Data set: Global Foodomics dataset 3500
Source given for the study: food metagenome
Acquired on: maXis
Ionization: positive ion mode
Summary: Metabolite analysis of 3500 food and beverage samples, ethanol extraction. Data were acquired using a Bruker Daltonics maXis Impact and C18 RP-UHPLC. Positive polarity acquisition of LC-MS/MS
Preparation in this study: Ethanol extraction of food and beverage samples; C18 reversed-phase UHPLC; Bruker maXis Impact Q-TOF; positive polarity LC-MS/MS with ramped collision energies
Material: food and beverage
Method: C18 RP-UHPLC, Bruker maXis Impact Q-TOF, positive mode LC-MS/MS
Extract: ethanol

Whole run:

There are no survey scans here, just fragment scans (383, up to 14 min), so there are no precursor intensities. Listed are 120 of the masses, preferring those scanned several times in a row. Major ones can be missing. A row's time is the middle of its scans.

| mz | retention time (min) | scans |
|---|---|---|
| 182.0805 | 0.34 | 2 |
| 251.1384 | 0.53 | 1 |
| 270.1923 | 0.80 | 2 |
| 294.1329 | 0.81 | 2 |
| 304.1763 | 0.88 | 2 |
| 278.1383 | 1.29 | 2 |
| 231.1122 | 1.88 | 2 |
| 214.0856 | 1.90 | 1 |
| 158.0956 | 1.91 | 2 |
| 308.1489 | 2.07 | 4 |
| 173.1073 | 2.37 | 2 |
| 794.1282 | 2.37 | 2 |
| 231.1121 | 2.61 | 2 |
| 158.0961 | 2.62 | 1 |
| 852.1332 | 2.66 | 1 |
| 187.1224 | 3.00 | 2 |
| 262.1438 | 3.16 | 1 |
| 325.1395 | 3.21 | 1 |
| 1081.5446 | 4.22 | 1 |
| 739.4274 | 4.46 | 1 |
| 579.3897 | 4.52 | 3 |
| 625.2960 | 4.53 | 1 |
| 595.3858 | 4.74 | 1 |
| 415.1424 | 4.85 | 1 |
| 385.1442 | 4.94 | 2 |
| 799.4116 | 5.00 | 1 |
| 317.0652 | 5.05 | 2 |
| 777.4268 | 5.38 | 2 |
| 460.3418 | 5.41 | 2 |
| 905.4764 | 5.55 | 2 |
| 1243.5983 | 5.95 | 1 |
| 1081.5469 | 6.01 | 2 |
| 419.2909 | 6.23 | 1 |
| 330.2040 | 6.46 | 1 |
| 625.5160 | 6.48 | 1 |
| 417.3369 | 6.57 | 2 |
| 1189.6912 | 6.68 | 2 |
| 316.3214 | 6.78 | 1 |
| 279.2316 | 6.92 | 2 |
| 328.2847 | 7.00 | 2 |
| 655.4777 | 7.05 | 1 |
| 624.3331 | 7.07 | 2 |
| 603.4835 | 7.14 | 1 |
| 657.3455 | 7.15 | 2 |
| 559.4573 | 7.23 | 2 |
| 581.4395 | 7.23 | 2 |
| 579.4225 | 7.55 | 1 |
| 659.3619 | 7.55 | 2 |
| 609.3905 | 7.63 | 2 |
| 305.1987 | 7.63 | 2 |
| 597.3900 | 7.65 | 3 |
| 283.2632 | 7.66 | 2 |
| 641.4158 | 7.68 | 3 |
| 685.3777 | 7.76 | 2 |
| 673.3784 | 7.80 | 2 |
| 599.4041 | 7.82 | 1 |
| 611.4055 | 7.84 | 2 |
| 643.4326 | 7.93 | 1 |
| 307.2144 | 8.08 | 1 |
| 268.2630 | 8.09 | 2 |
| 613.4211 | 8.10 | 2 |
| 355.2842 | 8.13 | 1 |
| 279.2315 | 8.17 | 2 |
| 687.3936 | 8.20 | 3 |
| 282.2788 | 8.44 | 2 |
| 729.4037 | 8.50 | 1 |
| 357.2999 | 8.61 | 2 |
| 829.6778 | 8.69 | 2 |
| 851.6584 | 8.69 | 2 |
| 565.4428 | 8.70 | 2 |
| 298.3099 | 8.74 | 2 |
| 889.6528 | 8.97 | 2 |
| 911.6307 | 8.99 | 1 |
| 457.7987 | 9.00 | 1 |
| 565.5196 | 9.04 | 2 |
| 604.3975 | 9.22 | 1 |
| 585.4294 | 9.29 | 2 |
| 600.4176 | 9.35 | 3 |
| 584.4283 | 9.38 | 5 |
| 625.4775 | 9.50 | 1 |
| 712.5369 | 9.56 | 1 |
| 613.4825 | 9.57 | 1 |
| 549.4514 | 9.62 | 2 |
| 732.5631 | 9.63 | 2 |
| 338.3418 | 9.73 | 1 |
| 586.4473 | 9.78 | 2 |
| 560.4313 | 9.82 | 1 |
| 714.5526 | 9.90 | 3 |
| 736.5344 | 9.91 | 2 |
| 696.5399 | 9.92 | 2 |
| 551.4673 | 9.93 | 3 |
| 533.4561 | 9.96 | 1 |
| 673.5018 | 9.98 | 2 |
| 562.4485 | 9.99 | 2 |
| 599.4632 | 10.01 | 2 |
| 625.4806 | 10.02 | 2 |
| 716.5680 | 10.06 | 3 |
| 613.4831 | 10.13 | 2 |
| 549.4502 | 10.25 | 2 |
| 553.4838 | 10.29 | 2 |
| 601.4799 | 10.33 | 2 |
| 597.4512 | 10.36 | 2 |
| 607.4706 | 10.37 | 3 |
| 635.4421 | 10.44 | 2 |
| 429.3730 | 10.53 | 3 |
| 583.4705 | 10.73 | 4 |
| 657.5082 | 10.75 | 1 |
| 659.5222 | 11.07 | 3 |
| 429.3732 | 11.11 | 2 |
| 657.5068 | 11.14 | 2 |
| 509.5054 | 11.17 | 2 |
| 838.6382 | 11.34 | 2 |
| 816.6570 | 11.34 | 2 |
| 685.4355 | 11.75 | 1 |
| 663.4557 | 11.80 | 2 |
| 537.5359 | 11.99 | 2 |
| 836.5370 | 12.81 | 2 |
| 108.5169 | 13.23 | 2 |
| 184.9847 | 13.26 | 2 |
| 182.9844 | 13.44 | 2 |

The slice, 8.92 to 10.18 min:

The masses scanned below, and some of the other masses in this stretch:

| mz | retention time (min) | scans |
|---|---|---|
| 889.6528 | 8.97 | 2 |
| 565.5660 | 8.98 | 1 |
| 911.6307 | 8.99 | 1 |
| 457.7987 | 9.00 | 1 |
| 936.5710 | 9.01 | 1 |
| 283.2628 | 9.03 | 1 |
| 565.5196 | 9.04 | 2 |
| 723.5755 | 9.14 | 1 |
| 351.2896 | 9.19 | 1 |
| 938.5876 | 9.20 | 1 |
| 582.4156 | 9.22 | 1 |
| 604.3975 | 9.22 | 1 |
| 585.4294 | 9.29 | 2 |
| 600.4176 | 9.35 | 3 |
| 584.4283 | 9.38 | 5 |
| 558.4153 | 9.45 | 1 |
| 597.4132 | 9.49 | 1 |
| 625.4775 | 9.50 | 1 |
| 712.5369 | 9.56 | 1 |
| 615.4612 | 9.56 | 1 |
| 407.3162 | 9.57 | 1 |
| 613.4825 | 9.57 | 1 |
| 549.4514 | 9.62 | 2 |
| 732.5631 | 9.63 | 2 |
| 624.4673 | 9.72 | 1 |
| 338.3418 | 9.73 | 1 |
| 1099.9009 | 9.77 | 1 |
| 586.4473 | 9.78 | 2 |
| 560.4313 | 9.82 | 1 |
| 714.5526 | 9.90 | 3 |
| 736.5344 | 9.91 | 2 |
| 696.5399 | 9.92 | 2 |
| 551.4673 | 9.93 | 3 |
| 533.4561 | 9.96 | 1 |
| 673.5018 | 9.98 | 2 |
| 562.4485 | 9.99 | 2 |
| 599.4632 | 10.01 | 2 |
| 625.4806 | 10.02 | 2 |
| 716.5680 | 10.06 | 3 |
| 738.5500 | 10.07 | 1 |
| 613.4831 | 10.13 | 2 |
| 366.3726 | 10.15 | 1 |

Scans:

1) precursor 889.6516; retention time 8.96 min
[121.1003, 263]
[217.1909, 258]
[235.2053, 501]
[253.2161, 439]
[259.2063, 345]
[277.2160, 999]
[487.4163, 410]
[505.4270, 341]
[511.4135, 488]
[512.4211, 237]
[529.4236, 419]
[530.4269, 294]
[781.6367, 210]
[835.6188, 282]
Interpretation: Precursor loses 3 H2O to 835.6188. Fragments with one fitting formula: 121.1003 C9H13+.

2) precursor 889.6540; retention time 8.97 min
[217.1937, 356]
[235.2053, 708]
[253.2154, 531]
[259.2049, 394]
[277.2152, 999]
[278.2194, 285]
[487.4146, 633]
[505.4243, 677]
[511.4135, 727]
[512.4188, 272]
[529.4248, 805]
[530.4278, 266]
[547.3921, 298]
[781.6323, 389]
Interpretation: Tentative composition C44H93N2O15+. This ion alone may not settle the call.

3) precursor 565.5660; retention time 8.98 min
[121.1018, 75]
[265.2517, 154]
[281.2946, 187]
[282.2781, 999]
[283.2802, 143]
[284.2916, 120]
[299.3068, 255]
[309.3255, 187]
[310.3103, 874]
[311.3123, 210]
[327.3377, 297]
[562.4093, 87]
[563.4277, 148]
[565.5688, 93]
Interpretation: Likely N-[2-(hexadecanoylamino)ethyl]octadecanamide, CCCCCCCCCCCCCCCCCC(=O)NCCNC(=O)CCCCCCCCCCCCCCC or a close isomer (C36H72N2O2, [M+H]+). Likely class: Fatty Acyls. A better scan would help confirm this.
Assigned peaks:
265.2517 C18H33O+
281.2946 C18H37N2+
282.2781 C18H36NO+
309.3255 C20H41N2+
310.3103 C20H40NO+
565.5688 C36H73N2O2+ (precursor)

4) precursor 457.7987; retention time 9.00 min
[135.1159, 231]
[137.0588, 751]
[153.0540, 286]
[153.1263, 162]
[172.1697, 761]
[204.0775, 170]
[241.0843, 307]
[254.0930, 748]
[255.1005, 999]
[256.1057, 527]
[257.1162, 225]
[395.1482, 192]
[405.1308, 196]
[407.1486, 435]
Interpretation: Fragments with one fitting formula: 172.1697 C10H22NO+, 153.0540 C8H9O3+, 135.1159 C10H15+.

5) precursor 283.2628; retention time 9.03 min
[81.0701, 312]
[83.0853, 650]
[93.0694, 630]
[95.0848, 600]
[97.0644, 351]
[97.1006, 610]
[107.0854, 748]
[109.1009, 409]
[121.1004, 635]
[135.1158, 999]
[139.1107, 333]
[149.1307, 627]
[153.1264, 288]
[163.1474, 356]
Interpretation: Ion C18H35O2+, likely [M+H]+ of C18H34O2; structure open. Likely class: Fatty Acyls.
Assigned peaks:
81.0701 C6H9+
83.0853 C6H11+
93.0694 C7H9+
95.0848 C7H11+
97.0644 C6H9O+
97.1006 C7H13+
107.0854 C8H11+
109.1009 C8H13+
121.1004 C9H13+
135.1158 C10H15+
139.1107 C9H15O+
153.1264 C10H17O+

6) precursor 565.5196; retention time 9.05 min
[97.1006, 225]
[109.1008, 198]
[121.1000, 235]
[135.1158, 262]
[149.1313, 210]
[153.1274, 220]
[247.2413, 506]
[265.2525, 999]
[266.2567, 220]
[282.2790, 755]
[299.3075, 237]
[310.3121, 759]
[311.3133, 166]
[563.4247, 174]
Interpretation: Elutes with scan 5, and together they fit one molecule, C18H34O2, as [M+H]+ there and [2M+H]+ here. So this ion is probably C36H69O4+.
Assigned peaks:
97.1006 C7H13+
109.1008 C8H13+
121.1000 C9H13+
135.1158 C10H15+
149.1313 C11H17+
153.1274 C10H17O+
247.2413 C18H31+
265.2525 C18H33O+

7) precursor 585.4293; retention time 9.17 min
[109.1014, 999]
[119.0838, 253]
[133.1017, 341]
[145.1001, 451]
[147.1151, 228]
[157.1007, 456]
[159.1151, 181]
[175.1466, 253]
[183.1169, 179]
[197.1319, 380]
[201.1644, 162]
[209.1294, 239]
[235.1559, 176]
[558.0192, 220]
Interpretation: Fragments with one fitting formula: 157.1007 C12H13+, 145.1001 C11H13+, 109.1014 C8H13+.

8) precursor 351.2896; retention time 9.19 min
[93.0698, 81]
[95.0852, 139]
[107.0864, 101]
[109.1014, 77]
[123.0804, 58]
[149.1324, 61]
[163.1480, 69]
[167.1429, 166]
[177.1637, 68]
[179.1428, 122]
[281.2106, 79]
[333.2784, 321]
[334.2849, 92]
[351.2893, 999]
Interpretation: Tentatively 3,4-Dimethyl-5-pentyl-2-furanundecanoic acid, CCCCCc1oc(CCCCCCCCCCC(=O)O)c(C)c1C or a related isomer (C22H38O3, [M+H]+).
Candidates for C22H38O3 [M+H]+, with the chance of each:
3,4-Dimethyl-5-pentyl-2-furanundecanoic acid, CCCCCc1oc(CCCCCCCCCCC(=O)O)c(C)c1C: 41%
11-(5-hexyl-4-methylfuran-2-yl)undecanoic acid, CCCCCCc1oc(CCCCCCCCCCC(=O)O)cc1C: 4%
something else: 55%
Assigned peaks:
93.0698 C7H9+
95.0852 C7H11+
109.1014 C8H13+
123.0804 C8H11O+
149.1324 C11H17+
163.1480 C12H19+
167.1429 C11H19O+
177.1637 C13H21+
179.1428 C12H19O+
281.2106 C17H29O3+
333.2784 C22H37O2+
334.2849 C22H38O2+•
351.2893 C22H39O3+ (precursor)

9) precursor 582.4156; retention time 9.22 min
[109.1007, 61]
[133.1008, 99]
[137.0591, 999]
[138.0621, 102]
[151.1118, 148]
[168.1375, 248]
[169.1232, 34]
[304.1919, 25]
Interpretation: Tentative composition C36H56NO5+.
Assigned peaks:
109.1007 C8H13+
133.1008 C10H13+
137.0591 C8H9O2+
151.1118 C10H15O+
168.1375 C10H18NO+

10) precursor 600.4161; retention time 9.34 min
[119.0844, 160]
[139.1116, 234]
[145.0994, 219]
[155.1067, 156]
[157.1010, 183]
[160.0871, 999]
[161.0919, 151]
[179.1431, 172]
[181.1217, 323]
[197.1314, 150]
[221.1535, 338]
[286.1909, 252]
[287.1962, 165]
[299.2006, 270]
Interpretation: Fragments with one fitting formula: 157.1010 C12H13+, 155.1067 C9H15O2+, 139.1116 C9H15O+, 119.0844 C9H11+.

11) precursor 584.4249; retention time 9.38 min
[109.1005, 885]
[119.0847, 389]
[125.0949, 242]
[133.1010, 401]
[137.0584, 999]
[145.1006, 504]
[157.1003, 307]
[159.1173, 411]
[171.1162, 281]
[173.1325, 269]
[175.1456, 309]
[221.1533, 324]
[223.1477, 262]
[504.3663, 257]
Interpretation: Fragments with one fitting formula: 173.1325 C13H17+, 171.1162 C13H15+, 157.1003 C12H13+, 145.1006 C11H13+, 133.1010 C10H13+, 119.0847 C9H11+, 109.1005 C8H13+.

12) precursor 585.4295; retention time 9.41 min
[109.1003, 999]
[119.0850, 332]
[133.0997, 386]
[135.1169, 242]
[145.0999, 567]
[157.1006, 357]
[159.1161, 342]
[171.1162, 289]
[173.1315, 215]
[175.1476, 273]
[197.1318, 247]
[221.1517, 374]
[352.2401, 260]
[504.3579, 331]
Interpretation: Ion C40H57O3+, likely [M+H]+ of C40H56O3; structure open. Likely class: Prenol lipids.
Candidates for C40H56O3 [M+H]+, with the chance of each:
Antheraxanthin, CC(C=CC=C(C)C=CC1=C(C)CC(O)CC1(C)C)=CC=CC=C(C)C=CC=C(C)C=CC12OC1(C)CC(O)CC2(C)C: 24%
capsanthin, CC(C=CC=C(C)C=CC(=O)C1(C)CC(O)CC1(C)C)=CC=CC=C(C)C=CC=C(C)C=CC1=C(C)CC(O)CC1(C)C: 21%
CC(=O)CCCC(C)(C)C(=O)C=CC(C)=CC=CC(C)=CC=CC=C(C)C=CC=C(C)C=CC12OC1(C)CCCC2(C)C: 4%
something else: 51%
Assigned peaks:
109.1003 C8H13+
119.0850 C9H11+
133.0997 C10H13+
135.1169 C10H15+
145.0999 C11H13+
157.1006 C12H13+
159.1161 C12H15+
171.1162 C13H15+
173.1315 C13H17+
175.1476 C13H19+
197.1318 C15H17+
221.1517 C14H21O2+
504.3579 C34H48O3+•

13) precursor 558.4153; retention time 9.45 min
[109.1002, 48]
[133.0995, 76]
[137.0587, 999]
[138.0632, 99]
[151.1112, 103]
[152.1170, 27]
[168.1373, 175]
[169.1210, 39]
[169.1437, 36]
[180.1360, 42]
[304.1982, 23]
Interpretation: Tentative composition C34H56NO5+.
Assigned peaks:
109.1002 C8H13+
137.0587 C8H9O2+
151.1112 C10H15O+
168.1373 C10H18NO+

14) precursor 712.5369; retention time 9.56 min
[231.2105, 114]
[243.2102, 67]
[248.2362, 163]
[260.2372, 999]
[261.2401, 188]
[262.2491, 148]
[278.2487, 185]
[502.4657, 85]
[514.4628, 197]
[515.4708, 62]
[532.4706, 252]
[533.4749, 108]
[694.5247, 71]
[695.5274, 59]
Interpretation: Tentatively the lipid HexCer 34:3;O3 (C40H73NO9, [M+H]+).
Assigned peaks:
231.2105 C17H27+
243.2102 C18H27+
248.2362 C17H30N+
260.2372 C18H30N+
532.4706 C34H62NO3+
694.5247 C40H72NO8+

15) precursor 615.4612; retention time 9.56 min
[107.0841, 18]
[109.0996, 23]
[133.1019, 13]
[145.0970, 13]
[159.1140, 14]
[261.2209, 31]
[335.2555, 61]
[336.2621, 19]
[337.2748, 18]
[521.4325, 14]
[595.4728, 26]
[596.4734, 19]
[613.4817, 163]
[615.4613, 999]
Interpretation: Tentative composition C38H63O6+.

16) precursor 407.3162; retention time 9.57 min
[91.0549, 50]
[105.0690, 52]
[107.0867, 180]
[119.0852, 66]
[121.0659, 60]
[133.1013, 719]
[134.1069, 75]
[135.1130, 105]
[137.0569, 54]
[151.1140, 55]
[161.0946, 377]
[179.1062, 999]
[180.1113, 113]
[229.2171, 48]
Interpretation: Ion C25H43O4+, likely [M+H]+ of C25H42O4; structure open.
Candidates for C25H42O4 [M+H]+, with the chance of each:
CCCCCCCCCCCCCC(=O)OC1CC(C)(C)C2=CC(=O)OC2(C)C1 (in silico): 21%
something else: 79%
Assigned peaks:
105.0690 C8H9+
119.0852 C9H11+
133.1013 C10H13+
161.0946 C11H13O+
179.1062 C11H15O2+

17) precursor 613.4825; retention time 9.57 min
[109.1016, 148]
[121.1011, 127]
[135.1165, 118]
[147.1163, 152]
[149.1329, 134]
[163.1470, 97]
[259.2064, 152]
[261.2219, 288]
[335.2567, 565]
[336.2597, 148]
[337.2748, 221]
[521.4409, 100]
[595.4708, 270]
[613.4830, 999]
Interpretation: Ion C39H65O5+, likely [M+H]+ of C39H64O5; structure open.

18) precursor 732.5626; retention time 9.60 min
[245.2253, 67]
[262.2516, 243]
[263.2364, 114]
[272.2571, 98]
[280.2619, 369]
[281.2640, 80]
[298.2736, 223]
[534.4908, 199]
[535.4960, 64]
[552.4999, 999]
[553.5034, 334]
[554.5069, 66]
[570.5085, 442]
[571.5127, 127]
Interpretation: Composition C40H78NO10+; not identified further. Likely class: Sphingolipids.
Assigned peaks:
245.2253 C18H29+
262.2516 C18H32N+
263.2364 C18H31O+
272.2571 C16H34NO2+
280.2619 C18H34NO+
298.2736 C18H36NO2+
570.5085 C34H68NO5+

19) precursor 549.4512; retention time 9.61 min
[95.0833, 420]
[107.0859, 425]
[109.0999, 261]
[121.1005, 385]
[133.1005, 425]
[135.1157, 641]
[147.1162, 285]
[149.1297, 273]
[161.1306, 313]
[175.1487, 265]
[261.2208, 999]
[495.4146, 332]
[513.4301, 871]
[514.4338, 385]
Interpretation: Tentative composition C34H61O5+.
Assigned peaks:
107.0859 C8H11+
109.0999 C8H13+
121.1005 C9H13+
133.1005 C10H13+
135.1157 C10H15+
147.1162 C11H15+
261.2208 C18H29O+
513.4301 C34H57O3+

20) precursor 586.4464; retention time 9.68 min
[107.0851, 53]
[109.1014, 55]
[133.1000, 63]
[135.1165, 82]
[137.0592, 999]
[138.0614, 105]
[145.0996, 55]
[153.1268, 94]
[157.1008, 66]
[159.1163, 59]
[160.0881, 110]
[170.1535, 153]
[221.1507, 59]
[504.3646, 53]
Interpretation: Tentative composition C36H60NO5+.
Assigned peaks:
107.0851 C8H11+
109.1014 C8H13+
133.1000 C10H13+
135.1165 C10H15+
137.0592 C8H9O2+
145.0996 C11H13+
153.1268 C10H17O+
157.1008 C12H13+
159.1163 C12H15+
160.0881 C11H12O+•
170.1535 C10H20NO+
504.3646 C30H50NO5+

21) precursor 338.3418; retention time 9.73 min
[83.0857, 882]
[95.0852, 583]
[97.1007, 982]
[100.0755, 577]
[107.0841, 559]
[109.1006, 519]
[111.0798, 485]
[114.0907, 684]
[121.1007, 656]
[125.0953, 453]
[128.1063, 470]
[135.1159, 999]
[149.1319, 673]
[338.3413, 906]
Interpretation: Ion C22H44NO+, likely [M+H]+ of C22H43NO; structure open. Likely class: Fatty Acyls.
Assigned peaks:
83.0857 C6H11+
95.0852 C7H11+
97.1007 C7H13+
100.0755 C5H10NO+
107.0841 C8H11+
109.1006 C8H13+
111.0798 C7H11O+
114.0907 C6H12NO+
121.1007 C9H13+
125.0953 C8H13O+
128.1063 C7H14NO+
135.1159 C10H15+
149.1319 C11H17+
338.3413 C22H44NO+ (precursor)

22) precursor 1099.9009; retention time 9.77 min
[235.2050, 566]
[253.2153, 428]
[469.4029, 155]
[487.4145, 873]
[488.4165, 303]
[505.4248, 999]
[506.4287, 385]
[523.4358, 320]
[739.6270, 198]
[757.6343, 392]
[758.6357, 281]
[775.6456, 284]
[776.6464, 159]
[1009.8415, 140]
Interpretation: Not annotated.

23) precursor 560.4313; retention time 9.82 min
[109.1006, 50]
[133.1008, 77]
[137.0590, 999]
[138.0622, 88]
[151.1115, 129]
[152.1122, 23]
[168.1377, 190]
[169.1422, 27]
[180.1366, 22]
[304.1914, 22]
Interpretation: Fragments with one fitting formula: 168.1377 C10H18NO+, 151.1115 C10H15O+, 133.1008 C10H13+.

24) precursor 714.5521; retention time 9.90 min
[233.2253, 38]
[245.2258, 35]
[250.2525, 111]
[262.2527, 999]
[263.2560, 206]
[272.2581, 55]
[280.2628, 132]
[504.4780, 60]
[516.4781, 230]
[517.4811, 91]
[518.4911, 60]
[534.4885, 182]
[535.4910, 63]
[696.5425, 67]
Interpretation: Tentatively the lipid HexCer 34:2;O3 (C40H75NO9, [M+H]+).
Assigned peaks:
250.2525 C17H32N+
262.2527 C18H32N+
272.2581 C16H34NO2+
280.2628 C18H34NO+
518.4911 C34H64NO2+
534.4885 C34H64NO3+

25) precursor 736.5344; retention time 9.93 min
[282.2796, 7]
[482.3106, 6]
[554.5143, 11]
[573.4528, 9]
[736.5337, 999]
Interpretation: Appears at about the same time as scan 24, and together they fit one molecule, C40H75NO9, as [M+H]+ there and [M+Na]+ here. The ion is then C40H75NNaO9+.
Assigned peaks:
482.3106 C26H44NO7+
554.5143 C34H68NO4+
736.5337 C40H75NNaO9+ (precursor)

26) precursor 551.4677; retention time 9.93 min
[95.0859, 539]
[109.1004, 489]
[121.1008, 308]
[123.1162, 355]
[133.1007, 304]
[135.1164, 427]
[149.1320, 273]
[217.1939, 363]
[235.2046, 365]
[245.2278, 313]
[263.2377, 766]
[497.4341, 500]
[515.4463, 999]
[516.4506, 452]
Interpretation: Tentative composition C34H63O5+.
Assigned peaks:
95.0859 C7H11+
109.1004 C8H13+
121.1008 C9H13+
123.1162 C9H15+
133.1007 C10H13+
135.1164 C10H15+
149.1320 C11H17+
217.1939 C16H25+
235.2046 C16H27O+
497.4341 C34H57O2+

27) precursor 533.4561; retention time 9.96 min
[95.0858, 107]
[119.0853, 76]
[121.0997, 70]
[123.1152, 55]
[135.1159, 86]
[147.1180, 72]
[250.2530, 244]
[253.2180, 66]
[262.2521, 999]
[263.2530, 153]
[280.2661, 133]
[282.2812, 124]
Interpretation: Tentative composition C34H61O4+. This ion alone may not settle the call. Some main peaks are unassigned, so the spectrum may be mixed.

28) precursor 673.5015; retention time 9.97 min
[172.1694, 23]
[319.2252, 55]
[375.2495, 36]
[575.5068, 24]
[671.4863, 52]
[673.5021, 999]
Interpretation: Tentative composition C39H70NaO7+. A better scan would help confirm this.

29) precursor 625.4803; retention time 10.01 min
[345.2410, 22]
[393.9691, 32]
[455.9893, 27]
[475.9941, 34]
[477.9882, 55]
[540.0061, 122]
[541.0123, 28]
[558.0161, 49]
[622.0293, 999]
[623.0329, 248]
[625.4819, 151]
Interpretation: Tentative composition C38H66NaO5+. This ion alone may not settle the call. Some main peaks are unassigned, so the spectrum may be mixed.

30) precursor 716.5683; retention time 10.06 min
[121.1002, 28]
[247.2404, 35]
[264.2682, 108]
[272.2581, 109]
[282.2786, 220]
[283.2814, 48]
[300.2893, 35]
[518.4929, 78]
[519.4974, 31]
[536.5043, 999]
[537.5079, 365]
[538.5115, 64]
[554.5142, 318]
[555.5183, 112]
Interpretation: Composition C40H78NO9+; not identified further. Likely class: Sphingolipids.
Assigned peaks:
264.2682 C18H34N+
272.2581 C16H34NO2+
282.2786 C18H36NO+
518.4929 C34H64NO2+
554.5142 C34H68NO4+

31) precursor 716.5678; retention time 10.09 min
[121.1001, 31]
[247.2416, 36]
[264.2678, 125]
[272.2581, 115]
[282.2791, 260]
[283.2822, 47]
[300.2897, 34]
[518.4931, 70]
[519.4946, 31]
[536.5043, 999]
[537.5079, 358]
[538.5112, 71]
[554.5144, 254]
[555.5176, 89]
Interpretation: Composition C40H78NO9+; not identified further. Likely class: Sphingolipids.
Assigned peaks:
264.2678 C18H34N+
272.2581 C16H34NO2+
282.2791 C18H36NO+
518.4931 C34H64NO2+
554.5144 C34H68NO4+

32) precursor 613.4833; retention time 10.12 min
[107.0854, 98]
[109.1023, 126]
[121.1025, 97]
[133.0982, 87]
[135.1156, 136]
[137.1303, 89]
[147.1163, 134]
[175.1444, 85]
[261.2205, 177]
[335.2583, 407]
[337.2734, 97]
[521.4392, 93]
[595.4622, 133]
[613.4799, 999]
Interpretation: Composition C39H65O5+; not identified further. A better scan would help confirm this.

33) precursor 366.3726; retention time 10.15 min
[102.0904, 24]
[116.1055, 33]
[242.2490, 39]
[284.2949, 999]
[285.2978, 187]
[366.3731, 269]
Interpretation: Likely N-cyclohexyloctadecanamide, CCCCCCCCCCCCCCCCCC(=O)NC1CCCCC1 or a close isomer (C24H47NO, [M+H]+). Likely class: Fatty Acyls.
Assigned peaks:
284.2949 C18H38NO+
366.3731 C24H48NO+ (precursor)

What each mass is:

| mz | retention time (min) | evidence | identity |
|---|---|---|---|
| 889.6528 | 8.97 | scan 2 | tentatively C44H93N2O15+ |
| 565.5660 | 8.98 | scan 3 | likely N-[2-(hexadecanoylamino)ethyl]octadecanamide or an isomer, C36H72N2O2 [M+H]+, usually a lab contaminant |
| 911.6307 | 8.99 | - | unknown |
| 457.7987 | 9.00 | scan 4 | unknown |
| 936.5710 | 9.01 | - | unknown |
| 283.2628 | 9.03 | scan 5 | probably C18H34O2 [M+H]+ |
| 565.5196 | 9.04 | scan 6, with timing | probably [2M+H]+ of the molecule that gives 283.2628 (C18H34O2) |
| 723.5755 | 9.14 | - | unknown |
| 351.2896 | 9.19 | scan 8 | tentatively 3,4-Dimethyl-5-pentyl-2-furanundecanoic acid or an isomer, C22H38O3 [M+H]+ |
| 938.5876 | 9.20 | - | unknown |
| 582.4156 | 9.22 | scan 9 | tentatively C36H56NO5+ |
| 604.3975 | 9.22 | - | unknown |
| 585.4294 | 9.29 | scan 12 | probably C40H56O3 [M+H]+ |
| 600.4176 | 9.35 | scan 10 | unknown |
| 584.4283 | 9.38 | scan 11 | unknown |
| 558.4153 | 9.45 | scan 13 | tentatively C34H56NO5+ |
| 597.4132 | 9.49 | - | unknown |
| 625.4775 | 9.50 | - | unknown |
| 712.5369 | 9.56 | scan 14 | tentatively HexCer 34:3;O3, C40H73NO9 [M+H]+ |
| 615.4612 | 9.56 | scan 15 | tentatively C38H63O6+ |
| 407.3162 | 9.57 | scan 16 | probably C25H42O4 [M+H]+ |
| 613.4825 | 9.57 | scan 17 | probably C39H64O5 [M+H]+ |
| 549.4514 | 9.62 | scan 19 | tentatively C34H61O5+ |
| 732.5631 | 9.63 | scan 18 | C40H78NO10+ |
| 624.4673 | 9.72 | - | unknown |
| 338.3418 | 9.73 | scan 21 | probably C22H43NO [M+H]+ |
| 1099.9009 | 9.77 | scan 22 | unknown |
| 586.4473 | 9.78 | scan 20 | tentatively C36H60NO5+ |
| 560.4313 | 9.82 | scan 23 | unknown |
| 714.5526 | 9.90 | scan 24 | tentatively HexCer 34:2;O3, C40H75NO9 [M+H]+ |
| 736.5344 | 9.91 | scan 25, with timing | probably [M+Na]+ of the molecule that gives 714.5526 (tentatively HexCer 34:2;O3) |
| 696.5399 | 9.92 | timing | probably [M+H-H2O]+ of the molecule that gives 714.5526 (tentatively HexCer 34:2;O3) |
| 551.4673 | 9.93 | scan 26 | tentatively C34H63O5+ |
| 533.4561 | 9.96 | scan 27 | tentatively C34H61O4+ (the spectrum may be mixed) |
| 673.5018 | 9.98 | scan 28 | tentatively C39H70NaO7+ |
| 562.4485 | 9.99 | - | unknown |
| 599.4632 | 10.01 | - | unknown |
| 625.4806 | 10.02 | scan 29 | tentatively C38H66NaO5+ (the spectrum may be mixed) |
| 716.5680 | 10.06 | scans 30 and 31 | C40H78NO9+ |
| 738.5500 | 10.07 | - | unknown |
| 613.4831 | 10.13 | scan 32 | probably C39H65O5+ |
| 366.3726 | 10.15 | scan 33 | likely N-cyclohexyloctadecanamide or an isomer, C24H47NO [M+H]+, usually a lab contaminant |

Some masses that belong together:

- At 9.03 min, 2 masses probably come from one molecule, C18H34O2: 283.2628 [M+H]+ and 565.5196 [2M+H]+.
- At 9.90 min, 3 masses probably come from one molecule, tentatively HexCer 34:2;O3 (C40H75NO9): 714.5526 [M+H]+, 736.5344 [M+Na]+ and 696.5399 [M+H-H2O]+.